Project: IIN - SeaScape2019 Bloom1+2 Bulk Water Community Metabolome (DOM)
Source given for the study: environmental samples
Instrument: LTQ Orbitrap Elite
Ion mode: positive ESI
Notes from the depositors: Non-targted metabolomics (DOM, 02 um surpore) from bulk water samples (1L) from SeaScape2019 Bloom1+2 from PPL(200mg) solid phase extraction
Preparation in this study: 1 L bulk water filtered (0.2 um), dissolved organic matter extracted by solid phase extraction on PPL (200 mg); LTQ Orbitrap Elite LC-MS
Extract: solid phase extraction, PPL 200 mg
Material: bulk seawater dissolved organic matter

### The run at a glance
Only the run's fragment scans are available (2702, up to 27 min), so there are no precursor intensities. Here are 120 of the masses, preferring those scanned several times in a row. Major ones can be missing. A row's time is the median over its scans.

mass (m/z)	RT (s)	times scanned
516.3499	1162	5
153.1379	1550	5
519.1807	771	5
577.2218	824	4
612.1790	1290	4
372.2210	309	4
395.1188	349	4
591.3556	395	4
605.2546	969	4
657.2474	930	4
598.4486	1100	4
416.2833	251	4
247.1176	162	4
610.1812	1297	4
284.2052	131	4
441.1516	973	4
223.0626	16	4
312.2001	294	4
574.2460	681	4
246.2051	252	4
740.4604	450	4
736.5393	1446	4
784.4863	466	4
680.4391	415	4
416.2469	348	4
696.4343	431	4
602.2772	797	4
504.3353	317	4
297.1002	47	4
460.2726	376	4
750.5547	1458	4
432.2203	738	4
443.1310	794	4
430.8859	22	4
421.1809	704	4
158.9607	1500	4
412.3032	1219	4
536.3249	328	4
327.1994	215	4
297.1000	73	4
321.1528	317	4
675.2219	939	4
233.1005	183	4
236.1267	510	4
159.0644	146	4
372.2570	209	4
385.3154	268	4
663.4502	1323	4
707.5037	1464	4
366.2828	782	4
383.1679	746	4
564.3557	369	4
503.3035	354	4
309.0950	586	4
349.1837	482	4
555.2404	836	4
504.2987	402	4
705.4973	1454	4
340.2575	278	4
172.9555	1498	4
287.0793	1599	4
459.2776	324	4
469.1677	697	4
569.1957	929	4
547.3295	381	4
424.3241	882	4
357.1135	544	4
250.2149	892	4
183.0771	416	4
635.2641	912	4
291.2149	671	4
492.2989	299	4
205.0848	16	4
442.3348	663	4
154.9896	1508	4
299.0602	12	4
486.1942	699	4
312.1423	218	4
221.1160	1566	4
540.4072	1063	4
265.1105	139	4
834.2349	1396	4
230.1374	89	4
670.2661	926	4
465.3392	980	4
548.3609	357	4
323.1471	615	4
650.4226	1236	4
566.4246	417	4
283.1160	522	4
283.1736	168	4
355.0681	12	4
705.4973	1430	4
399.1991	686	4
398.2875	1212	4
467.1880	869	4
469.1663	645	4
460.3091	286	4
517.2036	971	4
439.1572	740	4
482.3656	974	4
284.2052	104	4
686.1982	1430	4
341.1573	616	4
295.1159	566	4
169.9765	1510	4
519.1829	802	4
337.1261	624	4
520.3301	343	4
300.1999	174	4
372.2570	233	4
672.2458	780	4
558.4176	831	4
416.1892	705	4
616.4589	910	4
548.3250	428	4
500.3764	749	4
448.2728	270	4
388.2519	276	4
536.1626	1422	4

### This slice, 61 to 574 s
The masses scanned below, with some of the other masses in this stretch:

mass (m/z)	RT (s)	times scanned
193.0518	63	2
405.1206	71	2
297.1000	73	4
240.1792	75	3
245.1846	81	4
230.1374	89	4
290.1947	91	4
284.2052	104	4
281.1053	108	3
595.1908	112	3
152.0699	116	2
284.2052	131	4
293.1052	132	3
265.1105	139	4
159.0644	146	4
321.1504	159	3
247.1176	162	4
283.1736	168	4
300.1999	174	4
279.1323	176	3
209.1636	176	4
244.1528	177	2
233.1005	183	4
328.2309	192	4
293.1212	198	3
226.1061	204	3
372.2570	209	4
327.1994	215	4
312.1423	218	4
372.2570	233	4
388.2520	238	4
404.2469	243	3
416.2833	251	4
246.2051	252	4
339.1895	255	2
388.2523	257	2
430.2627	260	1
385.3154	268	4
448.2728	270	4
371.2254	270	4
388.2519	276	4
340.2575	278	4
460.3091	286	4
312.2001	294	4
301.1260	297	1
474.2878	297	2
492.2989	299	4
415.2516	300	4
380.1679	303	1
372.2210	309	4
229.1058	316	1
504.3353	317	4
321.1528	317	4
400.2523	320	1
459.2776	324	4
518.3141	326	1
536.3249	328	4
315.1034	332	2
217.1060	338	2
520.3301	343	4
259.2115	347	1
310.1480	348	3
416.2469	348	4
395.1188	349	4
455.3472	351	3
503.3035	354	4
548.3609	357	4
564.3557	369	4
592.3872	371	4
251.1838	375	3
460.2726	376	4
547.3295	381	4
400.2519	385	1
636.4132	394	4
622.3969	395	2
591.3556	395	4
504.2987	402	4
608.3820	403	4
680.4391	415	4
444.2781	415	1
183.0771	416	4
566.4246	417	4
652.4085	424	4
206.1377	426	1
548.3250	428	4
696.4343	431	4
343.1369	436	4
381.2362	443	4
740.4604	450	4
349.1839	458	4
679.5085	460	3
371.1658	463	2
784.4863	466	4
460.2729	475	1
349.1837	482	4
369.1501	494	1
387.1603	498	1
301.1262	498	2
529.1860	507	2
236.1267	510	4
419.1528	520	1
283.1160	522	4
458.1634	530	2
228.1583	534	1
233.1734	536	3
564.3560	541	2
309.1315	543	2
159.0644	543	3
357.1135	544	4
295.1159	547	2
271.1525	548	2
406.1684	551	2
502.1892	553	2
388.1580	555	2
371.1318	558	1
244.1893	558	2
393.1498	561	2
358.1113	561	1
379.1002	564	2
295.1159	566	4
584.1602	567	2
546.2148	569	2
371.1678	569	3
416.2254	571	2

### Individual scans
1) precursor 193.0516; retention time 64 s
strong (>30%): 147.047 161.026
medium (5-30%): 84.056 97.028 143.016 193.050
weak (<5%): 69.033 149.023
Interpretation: Ion C7H13O4S+, likely [M+H]+ of C7H12O4S; structure open. Confidence 0.93.
Peaks: m/z 97.028 C5H5O2+ | m/z 143.016 C6H7O2S+ | m/z 147.047 C6H11O2S+ (loss of CH2O2) | m/z 161.026 C6H9O3S+ (loss of CH4O)

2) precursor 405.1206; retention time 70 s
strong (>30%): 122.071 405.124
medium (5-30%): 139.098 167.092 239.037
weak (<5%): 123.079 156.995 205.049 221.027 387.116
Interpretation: Candidate ion formulas, none certain: C18H21N4O5S+, score 0.71. The first would be C18H20N4O5S as [M+H]+. Assuming C18H21N4O5S+: assigned product ions: 221.027 C11H9O3S+, 167.092 C7H11N4O+, 156.995 C6H5O3S+, 139.098 C6H11N4+, 122.071 C6H8N3+.

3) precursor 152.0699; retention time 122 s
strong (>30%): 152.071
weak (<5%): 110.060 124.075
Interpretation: The ion is C8H10NO2+. Confidence 1.00.
Peaks: m/z 110.060 C6H8NO+ (loss of C2H2O) | m/z 124.075 C7H10NO+ (loss of CO) | m/z 152.071 C8H10NO2+ precursor

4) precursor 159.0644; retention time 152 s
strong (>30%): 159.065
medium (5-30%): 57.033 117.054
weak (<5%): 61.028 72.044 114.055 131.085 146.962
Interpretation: The ion is C7H11O4+. Confidence 1.00.
Ranked candidates: (3-acetyloxy-2-hydroxypropyl) acetate, CC(=O)OCC(O)COC(C)=O as [M+H-H2O]+: 0.12 | Glyceryl diacetate, CC(=O)OCC(CO)OC(C)=O as [M+H-H2O]+: 0.11 | 2-acetyloxyprop-1-enyl acetate, CC(=O)OC=C(C)OC(C)=O as [M+H]+: 0.04 | something else: 0.73
Peaks: m/z 57.033 C3H5O+ | m/z 61.028 C2H5O2+ (loss of C5H6O2) | m/z 117.054 C5H9O3+ (loss of C2H2O) | m/z 159.065 C7H11O4+ precursor

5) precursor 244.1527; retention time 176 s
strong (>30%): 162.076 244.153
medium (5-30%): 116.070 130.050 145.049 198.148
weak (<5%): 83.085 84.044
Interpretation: The ion is C12H22NO4+. Confidence 1.00. Likely class: Carboxylic acids and derivatives.
Peaks: m/z 83.085 C6H11+ | m/z 84.044 C4H6NO+ | m/z 116.070 C5H10NO2+ | m/z 130.050 C5H8NO3+ | m/z 145.049 C6H9O4+ (loss of C6H13N) | m/z 162.076 C6H12NO4+ (loss of C6H10) | m/z 198.148 C11H20NO2+ (loss of CH2O2) | m/z 244.153 C12H22NO4+ precursor

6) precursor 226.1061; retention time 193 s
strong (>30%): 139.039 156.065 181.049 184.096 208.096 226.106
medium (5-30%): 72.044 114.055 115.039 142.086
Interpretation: The ion is C11H16NO4+. Confidence 1.00.
Peaks: m/z 72.044 C3H6NO+ | m/z 114.055 C5H8NO2+ | m/z 115.039 C5H7O3+ | m/z 139.039 C7H7O3+ (loss of C4H9NO) | m/z 142.086 C7H12NO2+ (loss of C4H4O2) | m/z 156.065 C7H10NO3+ (loss of C4H6O) | m/z 181.049 C9H9O4+ (loss of C2H7N) | m/z 184.096 C9H14NO3+ (loss of C2H2O) | m/z 208.096 C11H14NO3+ (loss of H2O) | m/z 226.106 C11H16NO4+ precursor

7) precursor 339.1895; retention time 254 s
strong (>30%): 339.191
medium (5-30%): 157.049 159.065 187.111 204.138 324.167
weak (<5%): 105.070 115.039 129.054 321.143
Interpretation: Ion C17H27N2O5+; neutral C17H26N2O5, RDBE 6; structure open.
Peaks: m/z 105.070 C8H9+ | m/z 115.039 C5H7O3+ | m/z 129.054 C6H9O3+ | m/z 157.049 C7H9O4+ | m/z 159.065 C7H11O4+ | m/z 187.111 C13H15O+ | m/z 204.138 C13H18NO+ | m/z 324.167 C16H24N2O5+• | m/z 339.191 C17H27N2O5+ precursor

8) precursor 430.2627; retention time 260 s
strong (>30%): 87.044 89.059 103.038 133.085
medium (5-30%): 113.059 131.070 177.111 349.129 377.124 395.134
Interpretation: Ion C18H40NO10+, likely [M+NH4]+ of C18H36O10; structure open. Confidence 0.95.
Peaks: m/z 87.044 C4H7O2+ | m/z 89.059 C4H9O2+ | m/z 103.038 C4H7O3+ | m/z 113.059 C6H9O2+ | m/z 131.070 C6H11O3+ | m/z 133.085 C6H13O3+ | m/z 177.111 C8H17O4+

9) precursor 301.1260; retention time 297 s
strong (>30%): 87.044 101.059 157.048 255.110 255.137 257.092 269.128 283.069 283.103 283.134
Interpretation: By mass alone: 101.059 C5H9O2+, 87.044 C4H7O2+.

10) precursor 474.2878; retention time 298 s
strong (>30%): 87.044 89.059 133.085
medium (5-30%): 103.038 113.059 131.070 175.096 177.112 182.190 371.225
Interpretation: Ion C20H44NO11+, likely [M+NH4]+ of C20H40O11; structure open. Confidence 0.94. Likely class: Organooxygen compounds.
Ranked candidates for C20H40O11 [M+NH4]+: CC(=O)OCCOCCOCCOCCOCCOCCOCCOCCOCCO (in silico): 0.23 | something else: 0.77
Peaks: m/z 87.044 C4H7O2+ | m/z 89.059 C4H9O2+ | m/z 103.038 C4H7O3+ | m/z 113.059 C6H9O2+ | m/z 131.070 C6H11O3+ | m/z 133.085 C6H13O3+ | m/z 175.096 C8H15O4+ | m/z 177.112 C8H17O4+ | m/z 182.190 C12H24N+ | m/z 371.225 C16H35O9+

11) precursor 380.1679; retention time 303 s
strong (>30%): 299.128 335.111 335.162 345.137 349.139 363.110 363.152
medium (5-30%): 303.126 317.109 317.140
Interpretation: Best ion formula, uncertain: C19H26NO7+.

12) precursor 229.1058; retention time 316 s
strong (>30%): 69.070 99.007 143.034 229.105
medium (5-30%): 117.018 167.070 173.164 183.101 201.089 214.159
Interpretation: The ion is C11H17O5+. Confidence 0.96.
Peaks: m/z 69.070 C5H9+ | m/z 99.007 C4H3O3+ | m/z 117.018 C4H5O4+ | m/z 143.034 C6H7O4+ (loss of C5H10O) | m/z 167.070 C9H11O3+ (loss of C2H6O2) | m/z 183.101 C10H15O3+ (loss of CH2O2) | m/z 229.105 C11H17O5+ precursor

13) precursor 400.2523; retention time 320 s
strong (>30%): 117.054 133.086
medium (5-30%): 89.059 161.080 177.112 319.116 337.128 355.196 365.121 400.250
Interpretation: Ion C17H38NO9+, likely [M+NH4]+ of C17H34O9; structure open. Confidence 0.96.
Ranked candidates for C17H34O9 [M+NH4]+: CCOC(=O)CCOCCOCCOCCOCCOCCOCCO: 0.44 | CCOCCOCCOCCOCCOCCOCCOCC(=O)OC: 0.03 | something else: 0.53
Peaks: m/z 89.059 C4H9O2+ | m/z 117.054 C5H9O3+ | m/z 133.086 C6H13O3+ | m/z 161.080 C7H13O4+ | m/z 177.112 C8H17O4+ | m/z 355.196 C15H31O9+ (loss of C2H7N) | m/z 400.250 C17H38NO9+ precursor

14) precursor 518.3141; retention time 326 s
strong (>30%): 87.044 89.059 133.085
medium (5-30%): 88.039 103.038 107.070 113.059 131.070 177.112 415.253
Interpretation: Ion C22H48NO12+, likely [M+NH4]+ of C22H44O12; structure open. Confidence 0.94. Likely class: Carboxylic acids and derivatives.
Ranked candidates for C22H44O12 [M+NH4]+: CC(=O)OCCOCCOCCOCCOCCOCCOCCOCCOCCOCCO (in silico): 0.21 | COC(=O)CCOCCOCCOCCOCCOCCOCCOCCOCCOCCO: 0.03 | something else: 0.76
Peaks: m/z 87.044 C4H7O2+ | m/z 89.059 C4H9O2+ | m/z 103.038 C4H7O3+ | m/z 107.070 C4H11O3+ | m/z 113.059 C6H9O2+ | m/z 131.070 C6H11O3+ | m/z 133.085 C6H13O3+ | m/z 177.112 C8H17O4+ | m/z 415.253 C18H39O10+

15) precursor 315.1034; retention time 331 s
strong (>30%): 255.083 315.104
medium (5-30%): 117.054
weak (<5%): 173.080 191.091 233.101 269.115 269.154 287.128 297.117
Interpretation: Ion C12H20NaO8+, likely [M+Na]+ of C12H20O8; structure open. Confidence 0.98. Likely class: Glycerolipids.
Ranked candidates for C12H20O8 [M+Na]+: [3-(2,3-diacetyloxypropoxy)-2-hydroxypropyl] acetate, CC(=O)OCC(O)COCC(COC(C)=O)OC(C)=O: 0.33 | CC(=O)OCC(COCC(CO)OC(C)=O)OC(C)=O: 0.16 | [2-(2,3-diacetyloxypropoxy)-3-hydroxypropyl] acetate, CC(=O)OCC(CO)OCC(COC(C)=O)OC(C)=O: 0.09 | [3-acetyloxy-2-(2-acetyloxy-1-methoxyethoxy)propyl] acetate, COC(COC(C)=O)OC(COC(C)=O)COC(C)=O: 0.03 | something else: 0.39
Peaks: m/z 117.054 C5H9O3+ | m/z 233.101 C10H17O6+ (loss of C2H3NaO2) | m/z 255.083 C10H16NaO6+ (loss of C2H4O2) | m/z 315.104 C12H20NaO8+ precursor

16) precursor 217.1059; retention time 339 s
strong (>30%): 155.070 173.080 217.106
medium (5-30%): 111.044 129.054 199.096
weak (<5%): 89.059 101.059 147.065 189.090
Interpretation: The ion is C10H17O5+. Confidence 0.99.
Peaks: m/z 89.059 C4H9O2+ | m/z 101.059 C5H9O2+ | m/z 111.044 C6H7O2+ | m/z 129.054 C6H9O3+ (loss of C4H8O2) | m/z 155.070 C8H11O3+ (loss of C2H6O2) | m/z 173.080 C8H13O4+ (loss of C2H4O) | m/z 199.096 C10H15O4+ (loss of H2O) | m/z 217.106 C10H17O5+ precursor

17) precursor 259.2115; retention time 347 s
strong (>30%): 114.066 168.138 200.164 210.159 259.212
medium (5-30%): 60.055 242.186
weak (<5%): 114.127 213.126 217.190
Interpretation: Ion C12H27N4O2+, likely [M+H]+ of C12H26N4O2; structure open. Confidence 0.80. Likely class: Carboxylic acids and derivatives.
Peaks: m/z 114.066 C4H8N3O+ | m/z 114.127 C7H16N+ | m/z 168.138 C10H18NO+ (loss of C2H9N3O) | m/z 200.164 C11H22NO2+ (loss of CH5N3) | m/z 210.159 C11H20N3O+ | m/z 242.186 C12H24N3O2+ (loss of NH3) | m/z 259.212 C12H27N4O2+ precursor

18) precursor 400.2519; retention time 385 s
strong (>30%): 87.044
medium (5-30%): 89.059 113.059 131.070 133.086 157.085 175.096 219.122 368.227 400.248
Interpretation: Ion C17H38NO9+, likely [M+NH4]+ of C17H34O9; structure open. Confidence 0.92.
Peaks: m/z 87.044 C4H7O2+ | m/z 89.059 C4H9O2+ | m/z 113.059 C6H9O2+ | m/z 131.070 C6H11O3+ | m/z 133.086 C6H13O3+ | m/z 157.085 C8H13O3+ | m/z 175.096 C8H15O4+ | m/z 219.122 C10H19O5+ | m/z 368.227 C16H34NO8+ (loss of CH4O) | m/z 400.248 C17H38NO9+ precursor

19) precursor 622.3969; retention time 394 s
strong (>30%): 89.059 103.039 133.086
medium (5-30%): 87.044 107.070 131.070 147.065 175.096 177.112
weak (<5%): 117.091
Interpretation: Ion C27H60NO14+, likely [M+NH4]+ of C27H56O14; structure open. Confidence 0.93.
Peaks: m/z 87.044 C4H7O2+ | m/z 89.059 C4H9O2+ | m/z 103.039 C4H7O3+ | m/z 107.070 C4H11O3+ | m/z 131.070 C6H11O3+ | m/z 133.086 C6H13O3+ | m/z 147.065 C6H11O4+ | m/z 175.096 C8H15O4+ | m/z 177.112 C8H17O4+

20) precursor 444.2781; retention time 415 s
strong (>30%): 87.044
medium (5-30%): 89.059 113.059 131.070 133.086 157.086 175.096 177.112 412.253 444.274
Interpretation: Ion C19H42NO10+, likely [M+NH4]+ of C19H38O10; structure open. Confidence 0.92.
Peaks: m/z 87.044 C4H7O2+ | m/z 89.059 C4H9O2+ | m/z 113.059 C6H9O2+ | m/z 131.070 C6H11O3+ | m/z 133.086 C6H13O3+ | m/z 157.086 C8H13O3+ | m/z 175.096 C8H15O4+ | m/z 177.112 C8H17O4+ | m/z 412.253 C18H38NO9+ (loss of CH4O) | m/z 444.274 C19H42NO10+ precursor

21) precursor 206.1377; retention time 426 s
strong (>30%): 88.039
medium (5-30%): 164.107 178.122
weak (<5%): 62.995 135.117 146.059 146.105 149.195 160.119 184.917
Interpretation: The ion is C9H20NO4+. Confidence 0.99.
Peaks: m/z 88.039 C3H6NO2+

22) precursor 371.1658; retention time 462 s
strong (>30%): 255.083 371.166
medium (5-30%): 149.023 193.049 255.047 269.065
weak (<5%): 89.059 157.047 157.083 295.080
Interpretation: Ion C16H28NaO8+, likely [M+Na]+ of C16H28O8; structure open. Confidence 0.98.
Ranked candidates for C16H28O8 [M+Na]+: bis[2-(2-ethoxyethoxy)ethyl] (E)-but-2-enedioate, CCOCCOCCOC(=O)C=CC(=O)OCCOCCOCC: 0.11 | bis(2,2-diethoxyethyl) (Z)-but-2-enedioate, CCOC(COC(=O)C=CC(=O)OCC(OCC)OCC)OCC: 0.08 | CCC(CO)(CO)COC(=O)C=CC(=O)OCC(CC)(CO)CO (in silico): 0.06 | bis[3-(3-hydroxypropoxy)propyl] (E)-but-2-enedioate, O=C(C=CC(=O)OCCCOCCCO)OCCCOCCCO: 0.05 | bis(1,3-dimethoxy-2-methylpropan-2-yl) (Z)-but-2-enedioate, COCC(C)(COC)OC(=O)C=CC(=O)OC(C)(COC)COC: 0.03 | something else: 0.67
Peaks: m/z 149.023 C8H5O3+ | m/z 157.047 C5H10NaO4+ | m/z 157.083 C6H14NaO3+ | m/z 193.049 C10H9O4+ | m/z 255.047 C9H12NaO7+ | m/z 255.083 C10H16NaO6+ | m/z 371.166 C16H28NaO8+ precursor

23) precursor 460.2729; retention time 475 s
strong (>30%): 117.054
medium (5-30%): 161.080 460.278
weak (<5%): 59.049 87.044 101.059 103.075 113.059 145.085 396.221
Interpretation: Ion C19H42NO11+, likely [M+NH4]+ of C19H38O11; structure open. Confidence 0.99. Likely class: Carboxylic acids and derivatives.
Ranked candidates for C19H38O11 [M+NH4]+: COC(=O)COCCOCCOCCOCCOCCOCCOCCOCCO: 0.17 | O=C(O)CCOCCOCCOCCOCCOCCOCCOCCOCCO: 0.06 | something else: 0.77
Peaks: m/z 59.049 C3H7O+ | m/z 103.075 C5H11O2+ | m/z 117.054 C5H9O3+ | m/z 161.080 C7H13O4+ | m/z 460.278 C19H42NO11+ precursor

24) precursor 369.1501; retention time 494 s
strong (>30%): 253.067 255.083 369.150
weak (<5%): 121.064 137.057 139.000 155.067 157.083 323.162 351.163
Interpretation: Ion C16H26NaO8+, likely [M+Na]+ of C16H26O8; structure open. Confidence 0.98.
Peaks: m/z 139.000 C4H4NaO4+ | m/z 155.067 C6H12NaO3+ | m/z 157.083 C6H14NaO3+ | m/z 253.067 C10H14NaO6+ | m/z 255.083 C10H16NaO6+ | m/z 369.150 C16H26NaO8+ precursor

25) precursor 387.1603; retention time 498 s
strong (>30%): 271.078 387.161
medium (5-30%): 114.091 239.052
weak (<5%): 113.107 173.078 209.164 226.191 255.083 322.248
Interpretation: The ion is C16H28NaO9+. This ion alone may not settle the call. Confidence 0.93.
Peaks: m/z 173.078 C6H14NaO4+ | m/z 239.052 C9H12NaO6+ | m/z 255.083 C10H16NaO6+ | m/z 271.078 C10H16NaO7+ | m/z 387.161 C16H28NaO9+ precursor

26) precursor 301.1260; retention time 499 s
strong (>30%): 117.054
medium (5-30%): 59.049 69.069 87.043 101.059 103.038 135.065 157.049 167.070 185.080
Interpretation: The ion is C14H21O7+. Confidence 0.93.
Peaks: m/z 59.049 C3H7O+ | m/z 69.069 C5H9+ | m/z 87.043 C4H7O2+ | m/z 101.059 C5H9O2+ | m/z 103.038 C4H7O3+ | m/z 117.054 C5H9O3+ | m/z 135.065 C5H11O4+ | m/z 157.049 C7H9O4+ | m/z 167.070 C9H11O3+ | m/z 185.080 C9H13O4+

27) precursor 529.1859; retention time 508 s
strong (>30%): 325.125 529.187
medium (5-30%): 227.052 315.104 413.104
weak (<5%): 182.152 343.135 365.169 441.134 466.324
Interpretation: Ion C22H34NaO13+, likely [M+Na]+ of C22H34O13; structure open. Confidence 0.95. Likely class: Carboxylic acids and derivatives.
Peaks: m/z 227.052 C8H12NaO6+ | m/z 315.104 C12H20NaO8+ | m/z 325.125 C14H22NaO7+ | m/z 413.104 C16H22NaO11+ | m/z 529.187 C22H34NaO13+ precursor

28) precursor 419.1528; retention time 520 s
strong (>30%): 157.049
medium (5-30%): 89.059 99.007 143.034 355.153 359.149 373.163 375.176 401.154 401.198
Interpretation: Best ion formula, uncertain: C18H27O11+. Confidence 0.67.
Ranked candidates for C18H26O11 [M+H]+: Tegomil, COC(=O)C=CC(=O)OCCOCCOCCOCCOC(=O)C=CC(=O)OC: 0.28 | CC(O)COC(=O)C=CC(=O)OCCOCCOC(=O)C=CC(=O)OCC(C)O: 0.09 | something else: 0.63
Peaks: m/z 89.059 C4H9O2+ | m/z 99.007 C4H3O3+ | m/z 143.034 C6H7O4+ | m/z 157.049 C7H9O4+

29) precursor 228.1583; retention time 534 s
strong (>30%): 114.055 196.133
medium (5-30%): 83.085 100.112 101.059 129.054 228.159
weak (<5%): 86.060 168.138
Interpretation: Ion C12H22NO3+, likely [M+H]+ of C12H21NO3; structure open. Confidence 0.99.
Ranked candidates for C12H21NO3 [M+H]+: COC(=O)CCCC(=O)NC1CCCCC1 (in silico): 0.16 | something else: 0.84
Peaks: m/z 83.085 C6H11+ | m/z 100.112 C6H14N+ | m/z 101.059 C5H9O2+ | m/z 114.055 C5H8NO2+ | m/z 129.054 C6H9O3+ (loss of C6H13N) | m/z 196.133 C11H18NO2+ (loss of CH4O) | m/z 228.159 C12H22NO3+ precursor

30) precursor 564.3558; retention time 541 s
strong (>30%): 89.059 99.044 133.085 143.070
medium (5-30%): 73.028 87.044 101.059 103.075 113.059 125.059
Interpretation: Ion C24H54NO13+, likely [M+NH4]+ of C24H50O13; structure open. Confidence 0.94. Likely class: Organooxygen compounds.
Ranked candidates for C24H50O13 [M+NH4]+: dodecaethylene glycol, OCCOCCOCCOCCOCCOCCOCCOCCOCCOCCOCCOCCO: 0.20 | something else: 0.80
Peaks: m/z 73.028 C3H5O2+ | m/z 87.044 C4H7O2+ | m/z 89.059 C4H9O2+ | m/z 99.044 C5H7O2+ | m/z 101.059 C5H9O2+ | m/z 103.075 C5H11O2+ | m/z 113.059 C6H9O2+ | m/z 125.059 C7H9O2+ | m/z 133.085 C6H13O3+ | m/z 143.070 C7H11O3+

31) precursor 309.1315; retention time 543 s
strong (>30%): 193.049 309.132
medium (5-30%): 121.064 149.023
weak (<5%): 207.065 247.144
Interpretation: The ion is C16H21O6+. Confidence 0.98.
Peaks: m/z 121.064 C8H9O+ | m/z 149.023 C8H5O3+ | m/z 193.049 C10H9O4+ | m/z 309.132 C16H21O6+ precursor

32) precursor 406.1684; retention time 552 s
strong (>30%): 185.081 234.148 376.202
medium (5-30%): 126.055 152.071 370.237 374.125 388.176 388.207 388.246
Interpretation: Best ion formula, uncertain: C17H28NO10+. Confidence 0.73.
Peaks: m/z 185.081 C9H13O4+ | m/z 234.148 C14H20NO2+

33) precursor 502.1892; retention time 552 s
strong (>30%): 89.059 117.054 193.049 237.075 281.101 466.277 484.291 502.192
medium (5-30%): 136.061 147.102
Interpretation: Ion C22H32NO12+, likely [M+NH4]+ of C22H28O12; structure open. Confidence 0.82.
Peaks: m/z 89.059 C4H9O2+ | m/z 117.054 C5H9O3+ | m/z 147.102 C7H15O3+ | m/z 193.049 C10H9O4+ | m/z 237.075 C12H13O5+ | m/z 281.101 C14H17O6+ | m/z 502.192 C22H32NO12+ precursor

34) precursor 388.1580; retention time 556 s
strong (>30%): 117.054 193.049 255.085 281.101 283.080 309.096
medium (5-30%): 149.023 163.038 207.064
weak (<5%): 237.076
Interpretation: Ion C17H26NO9+, likely [M+NH4]+ of C17H22O9; structure open. Confidence 0.98. Likely class: Benzene and substituted derivatives.
Peaks: m/z 117.054 C5H9O3+ | m/z 149.023 C8H5O3+ | m/z 163.038 C9H7O3+ | m/z 193.049 C10H9O4+ | m/z 207.064 C11H11O4+ | m/z 255.085 C12H15O6+ | m/z 281.101 C14H17O6+ | m/z 283.080 C13H15O7+ | m/z 309.096 C15H17O7+

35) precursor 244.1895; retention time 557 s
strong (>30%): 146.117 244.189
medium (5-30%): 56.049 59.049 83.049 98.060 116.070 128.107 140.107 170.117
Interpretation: Tentatively CC(C)(O)CON1C(C)(C)CC(=O)CC1(C)C (C13H25NO3, [M+H]+). Confidence 0.63.
Ranked candidates for C13H25NO3 [M+H]+: CC(C)(O)CON1C(C)(C)CC(=O)CC1(C)C: 0.63 | CC(C)(O)CON1CCC(=O)C(C)(C)C1(C)C: 0.07 | something else: 0.30
Peaks: m/z 56.049 C3H6N+ | m/z 59.049 C3H7O+ | m/z 83.049 C5H7O+ | m/z 98.060 C5H8NO+ | m/z 116.070 C5H10NO2+ | m/z 128.107 C7H14NO+ | m/z 140.107 C8H14NO+ | m/z 146.117 C7H16NO2+ (loss of C6H10O) | m/z 170.117 C9H16NO2+ (loss of C4H10O) | m/z 244.189 C13H26NO3+ precursor

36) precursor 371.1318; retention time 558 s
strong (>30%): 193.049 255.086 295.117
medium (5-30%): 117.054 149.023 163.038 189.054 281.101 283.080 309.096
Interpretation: Appears at about the same time as scan 34, and the two masses fit one molecule, C17H22O9, as [M+NH4]+ there and [M+H]+ here. That would make the ion C17H23O9+.
Peaks: m/z 117.054 C5H9O3+ | m/z 149.023 C8H5O3+ | m/z 163.038 C9H7O3+ | m/z 189.054 C11H9O3+ | m/z 193.049 C10H9O4+ | m/z 255.086 C12H15O6+ | m/z 281.101 C14H17O6+ (loss of C3H6O3) | m/z 283.080 C13H15O7+ (loss of C4H8O2) | m/z 295.117 C15H19O6+ (loss of C2H4O3) | m/z 309.096 C15H17O7+ (loss of C2H6O2)

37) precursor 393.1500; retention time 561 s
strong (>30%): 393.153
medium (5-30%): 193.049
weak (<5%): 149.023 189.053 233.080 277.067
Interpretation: Candidate ion formulas, none certain: C18H26NaO8+, score 0.57. The first would be C18H26O8 as [M+Na]+. Assuming C18H26NaO8+: fragments: 277.067 C12H14NaO6+, 233.080 C13H13O4+, 193.049 C10H9O4+, 189.053 C11H9O3+, 149.023 C8H5O3+.

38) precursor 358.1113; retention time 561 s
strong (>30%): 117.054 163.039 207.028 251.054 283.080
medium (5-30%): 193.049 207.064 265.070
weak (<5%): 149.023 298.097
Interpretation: The ion is C15H20NO9+. Confidence 0.96. Likely class: Benzene and substituted derivatives.
Peaks: m/z 117.054 C5H9O3+ | m/z 163.039 C9H7O3+ | m/z 193.049 C10H9O4+ | m/z 207.028 C10H7O5+ | m/z 207.064 C11H11O4+ | m/z 251.054 C12H11O6+ | m/z 265.070 C13H13O6+ (loss of C2H7NO3) | m/z 283.080 C13H15O7+ (loss of C2H5NO2)

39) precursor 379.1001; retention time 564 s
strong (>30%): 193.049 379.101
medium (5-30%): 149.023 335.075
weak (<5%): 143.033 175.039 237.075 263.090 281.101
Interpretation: Best ion formula, uncertain: C18H19O9+. Confidence 0.76.
Peaks: m/z 143.033 C6H7O4+ | m/z 149.023 C8H5O3+ | m/z 193.049 C10H9O4+ | m/z 237.075 C12H13O5+ | m/z 335.075 C16H15O8+ (loss of C2H4O) | m/z 379.101 C18H19O9+ precursor

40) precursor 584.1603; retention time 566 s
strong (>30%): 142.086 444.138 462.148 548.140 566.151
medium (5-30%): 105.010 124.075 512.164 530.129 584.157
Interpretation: Neutral losses: H2O to 566.151, 2 H2O to 548.140. By mass alone: 142.086 C7H12NO2+, 124.075 C7H10NO+.

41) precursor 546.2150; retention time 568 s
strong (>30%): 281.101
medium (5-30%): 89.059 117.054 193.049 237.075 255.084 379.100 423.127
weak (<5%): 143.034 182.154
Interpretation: Ion C24H36NO13+, likely [M+NH4]+ of C24H32O13; structure open. Confidence 0.93.
Peaks: m/z 89.059 C4H9O2+ | m/z 117.054 C5H9O3+ | m/z 143.034 C6H7O4+ | m/z 182.154 C11H20NO+ | m/z 193.049 C10H9O4+ | m/z 237.075 C12H13O5+ | m/z 281.101 C14H17O6+

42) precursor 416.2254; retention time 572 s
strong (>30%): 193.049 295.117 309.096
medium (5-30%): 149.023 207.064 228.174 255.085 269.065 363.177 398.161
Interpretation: Ion C20H34NO8+, likely [M+NH4]+ of C20H30O8; structure open.

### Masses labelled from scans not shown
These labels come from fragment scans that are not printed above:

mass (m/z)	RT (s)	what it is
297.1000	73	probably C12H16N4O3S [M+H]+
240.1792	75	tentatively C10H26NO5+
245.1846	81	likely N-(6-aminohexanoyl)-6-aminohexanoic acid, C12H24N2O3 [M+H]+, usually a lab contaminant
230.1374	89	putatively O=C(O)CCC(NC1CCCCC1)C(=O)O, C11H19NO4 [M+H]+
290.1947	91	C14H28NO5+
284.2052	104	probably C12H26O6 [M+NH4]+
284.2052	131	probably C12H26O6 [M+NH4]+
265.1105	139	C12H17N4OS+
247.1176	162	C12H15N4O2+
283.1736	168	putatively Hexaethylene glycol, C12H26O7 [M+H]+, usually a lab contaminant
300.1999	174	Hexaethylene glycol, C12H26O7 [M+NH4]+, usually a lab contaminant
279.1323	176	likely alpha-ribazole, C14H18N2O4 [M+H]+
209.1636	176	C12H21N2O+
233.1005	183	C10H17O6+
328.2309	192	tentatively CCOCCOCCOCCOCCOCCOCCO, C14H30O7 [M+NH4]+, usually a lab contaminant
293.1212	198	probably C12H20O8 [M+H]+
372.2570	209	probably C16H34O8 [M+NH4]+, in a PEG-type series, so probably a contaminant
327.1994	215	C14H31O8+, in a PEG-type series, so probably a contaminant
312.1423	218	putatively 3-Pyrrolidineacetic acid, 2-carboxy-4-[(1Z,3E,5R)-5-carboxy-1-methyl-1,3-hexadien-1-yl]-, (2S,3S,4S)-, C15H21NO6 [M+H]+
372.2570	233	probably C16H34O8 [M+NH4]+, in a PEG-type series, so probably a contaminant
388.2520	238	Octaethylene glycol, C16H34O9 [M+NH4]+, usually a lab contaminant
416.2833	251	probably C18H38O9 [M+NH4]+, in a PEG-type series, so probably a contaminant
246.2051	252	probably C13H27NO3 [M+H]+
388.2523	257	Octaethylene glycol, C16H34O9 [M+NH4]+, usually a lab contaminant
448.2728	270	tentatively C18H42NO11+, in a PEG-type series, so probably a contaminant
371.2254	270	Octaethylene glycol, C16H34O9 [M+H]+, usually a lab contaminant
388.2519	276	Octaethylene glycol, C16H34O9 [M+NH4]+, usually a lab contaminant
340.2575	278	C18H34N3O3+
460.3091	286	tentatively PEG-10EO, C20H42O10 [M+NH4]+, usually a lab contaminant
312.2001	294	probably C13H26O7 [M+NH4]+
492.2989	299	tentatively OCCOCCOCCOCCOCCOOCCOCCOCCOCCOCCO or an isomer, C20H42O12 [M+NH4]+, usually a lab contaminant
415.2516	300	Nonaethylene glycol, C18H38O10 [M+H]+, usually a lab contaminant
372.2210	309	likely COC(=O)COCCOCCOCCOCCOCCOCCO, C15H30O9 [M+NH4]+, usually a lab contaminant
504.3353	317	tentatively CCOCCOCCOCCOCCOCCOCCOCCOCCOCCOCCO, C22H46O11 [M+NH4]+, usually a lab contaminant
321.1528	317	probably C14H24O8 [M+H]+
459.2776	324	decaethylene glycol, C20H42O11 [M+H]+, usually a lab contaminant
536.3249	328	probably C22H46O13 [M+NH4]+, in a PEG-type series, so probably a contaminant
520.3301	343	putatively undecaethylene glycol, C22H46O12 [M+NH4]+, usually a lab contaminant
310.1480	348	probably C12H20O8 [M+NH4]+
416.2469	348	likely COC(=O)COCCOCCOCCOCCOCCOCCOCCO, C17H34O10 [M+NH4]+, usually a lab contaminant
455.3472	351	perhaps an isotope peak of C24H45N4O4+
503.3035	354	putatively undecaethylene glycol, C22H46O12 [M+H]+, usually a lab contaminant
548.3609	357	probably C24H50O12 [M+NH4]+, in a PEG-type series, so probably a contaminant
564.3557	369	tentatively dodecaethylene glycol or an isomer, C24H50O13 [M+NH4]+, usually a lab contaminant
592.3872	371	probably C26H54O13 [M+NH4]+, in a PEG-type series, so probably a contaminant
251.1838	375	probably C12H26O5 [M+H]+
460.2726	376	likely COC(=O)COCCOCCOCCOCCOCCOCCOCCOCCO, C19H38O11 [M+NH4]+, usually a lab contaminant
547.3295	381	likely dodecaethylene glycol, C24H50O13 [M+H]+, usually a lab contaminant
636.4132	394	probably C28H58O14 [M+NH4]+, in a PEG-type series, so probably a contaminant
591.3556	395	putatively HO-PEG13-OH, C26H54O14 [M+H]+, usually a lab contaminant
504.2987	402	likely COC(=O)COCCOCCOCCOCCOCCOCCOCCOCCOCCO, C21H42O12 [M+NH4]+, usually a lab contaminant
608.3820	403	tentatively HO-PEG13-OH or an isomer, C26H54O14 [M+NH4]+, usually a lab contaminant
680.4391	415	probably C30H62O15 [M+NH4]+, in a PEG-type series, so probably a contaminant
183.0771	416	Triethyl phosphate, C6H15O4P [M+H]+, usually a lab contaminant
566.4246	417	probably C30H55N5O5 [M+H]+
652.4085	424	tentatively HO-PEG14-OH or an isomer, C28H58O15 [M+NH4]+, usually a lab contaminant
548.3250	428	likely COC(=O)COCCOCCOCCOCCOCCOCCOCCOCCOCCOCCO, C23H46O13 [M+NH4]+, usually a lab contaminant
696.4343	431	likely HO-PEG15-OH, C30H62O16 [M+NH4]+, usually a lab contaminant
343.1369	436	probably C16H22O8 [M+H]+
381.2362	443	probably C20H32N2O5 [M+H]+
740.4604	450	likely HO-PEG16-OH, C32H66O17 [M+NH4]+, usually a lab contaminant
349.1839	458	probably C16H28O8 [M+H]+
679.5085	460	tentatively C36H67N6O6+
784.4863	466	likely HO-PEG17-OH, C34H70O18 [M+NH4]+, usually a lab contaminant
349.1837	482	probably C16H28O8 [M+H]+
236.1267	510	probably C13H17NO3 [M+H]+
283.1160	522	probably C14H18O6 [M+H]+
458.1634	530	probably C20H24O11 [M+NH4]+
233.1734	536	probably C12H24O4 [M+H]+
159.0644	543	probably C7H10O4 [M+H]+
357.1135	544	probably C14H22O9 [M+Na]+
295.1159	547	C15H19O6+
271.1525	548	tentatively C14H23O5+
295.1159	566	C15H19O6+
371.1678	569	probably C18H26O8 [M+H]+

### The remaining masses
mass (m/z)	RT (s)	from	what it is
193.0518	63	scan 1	probably C7H12O4S [M+H]+
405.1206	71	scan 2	no label
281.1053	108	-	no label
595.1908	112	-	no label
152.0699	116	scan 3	C8H10NO2+
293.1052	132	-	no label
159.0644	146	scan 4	C7H11O4+
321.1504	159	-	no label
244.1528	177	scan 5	C12H22NO4+
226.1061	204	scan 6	C11H16NO4+
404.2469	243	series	likely a PEG-type polymer or detergent, in a series with steps of C2H4O
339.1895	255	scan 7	C17H27N2O5+
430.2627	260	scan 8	probably C18H36O10 [M+NH4]+
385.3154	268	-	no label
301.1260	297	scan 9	no label
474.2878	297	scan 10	probably C20H40O11 [M+NH4]+
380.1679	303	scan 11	tentatively C19H26NO7+
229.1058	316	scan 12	C11H17O5+
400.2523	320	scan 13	probably C17H34O9 [M+NH4]+
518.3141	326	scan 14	probably C22H44O12 [M+NH4]+
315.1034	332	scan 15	probably C12H20O8 [M+Na]+
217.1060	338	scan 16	C10H17O5+
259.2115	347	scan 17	probably C12H26N4O2 [M+H]+
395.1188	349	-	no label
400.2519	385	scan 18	probably C17H34O9 [M+NH4]+
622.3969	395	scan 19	probably C27H56O14 [M+NH4]+
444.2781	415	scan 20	probably C19H38O10 [M+NH4]+
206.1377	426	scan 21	C9H20NO4+
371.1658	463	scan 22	probably C16H28O8 [M+Na]+
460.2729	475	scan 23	probably C19H38O11 [M+NH4]+
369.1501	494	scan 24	probably C16H26O8 [M+Na]+
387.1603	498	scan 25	probably C16H28NaO9+
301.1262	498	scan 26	C14H21O7+
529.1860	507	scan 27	probably C22H34O13 [M+Na]+
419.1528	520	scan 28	tentatively C18H27O11+
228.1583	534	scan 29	probably C12H21NO3 [M+H]+
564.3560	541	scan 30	probably C24H50O13 [M+NH4]+
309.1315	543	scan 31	C16H21O6+
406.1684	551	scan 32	tentatively C17H28NO10+
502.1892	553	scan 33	probably C22H28O12 [M+NH4]+
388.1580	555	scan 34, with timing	probably [M+NH4]+ of the molecule that gives 371.1318 (C17H22O9)
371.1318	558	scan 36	probably C17H22O9 [M+H]+
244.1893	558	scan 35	tentatively CC(C)(O)CON1C(C)(C)CC(=O)CC1(C)C, C13H25NO3 [M+H]+, usually a lab contaminant
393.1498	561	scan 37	no label
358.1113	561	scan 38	C15H20NO9+
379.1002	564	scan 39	tentatively C18H19O9+
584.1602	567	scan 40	no label
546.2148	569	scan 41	probably C24H32O13 [M+NH4]+
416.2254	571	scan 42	probably C20H30O8 [M+NH4]+

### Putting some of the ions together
- At 558 s, 2 masses probably come from one molecule, C17H22O9: 371.1318 [M+H]+ and 388.1580 [M+NH4]+.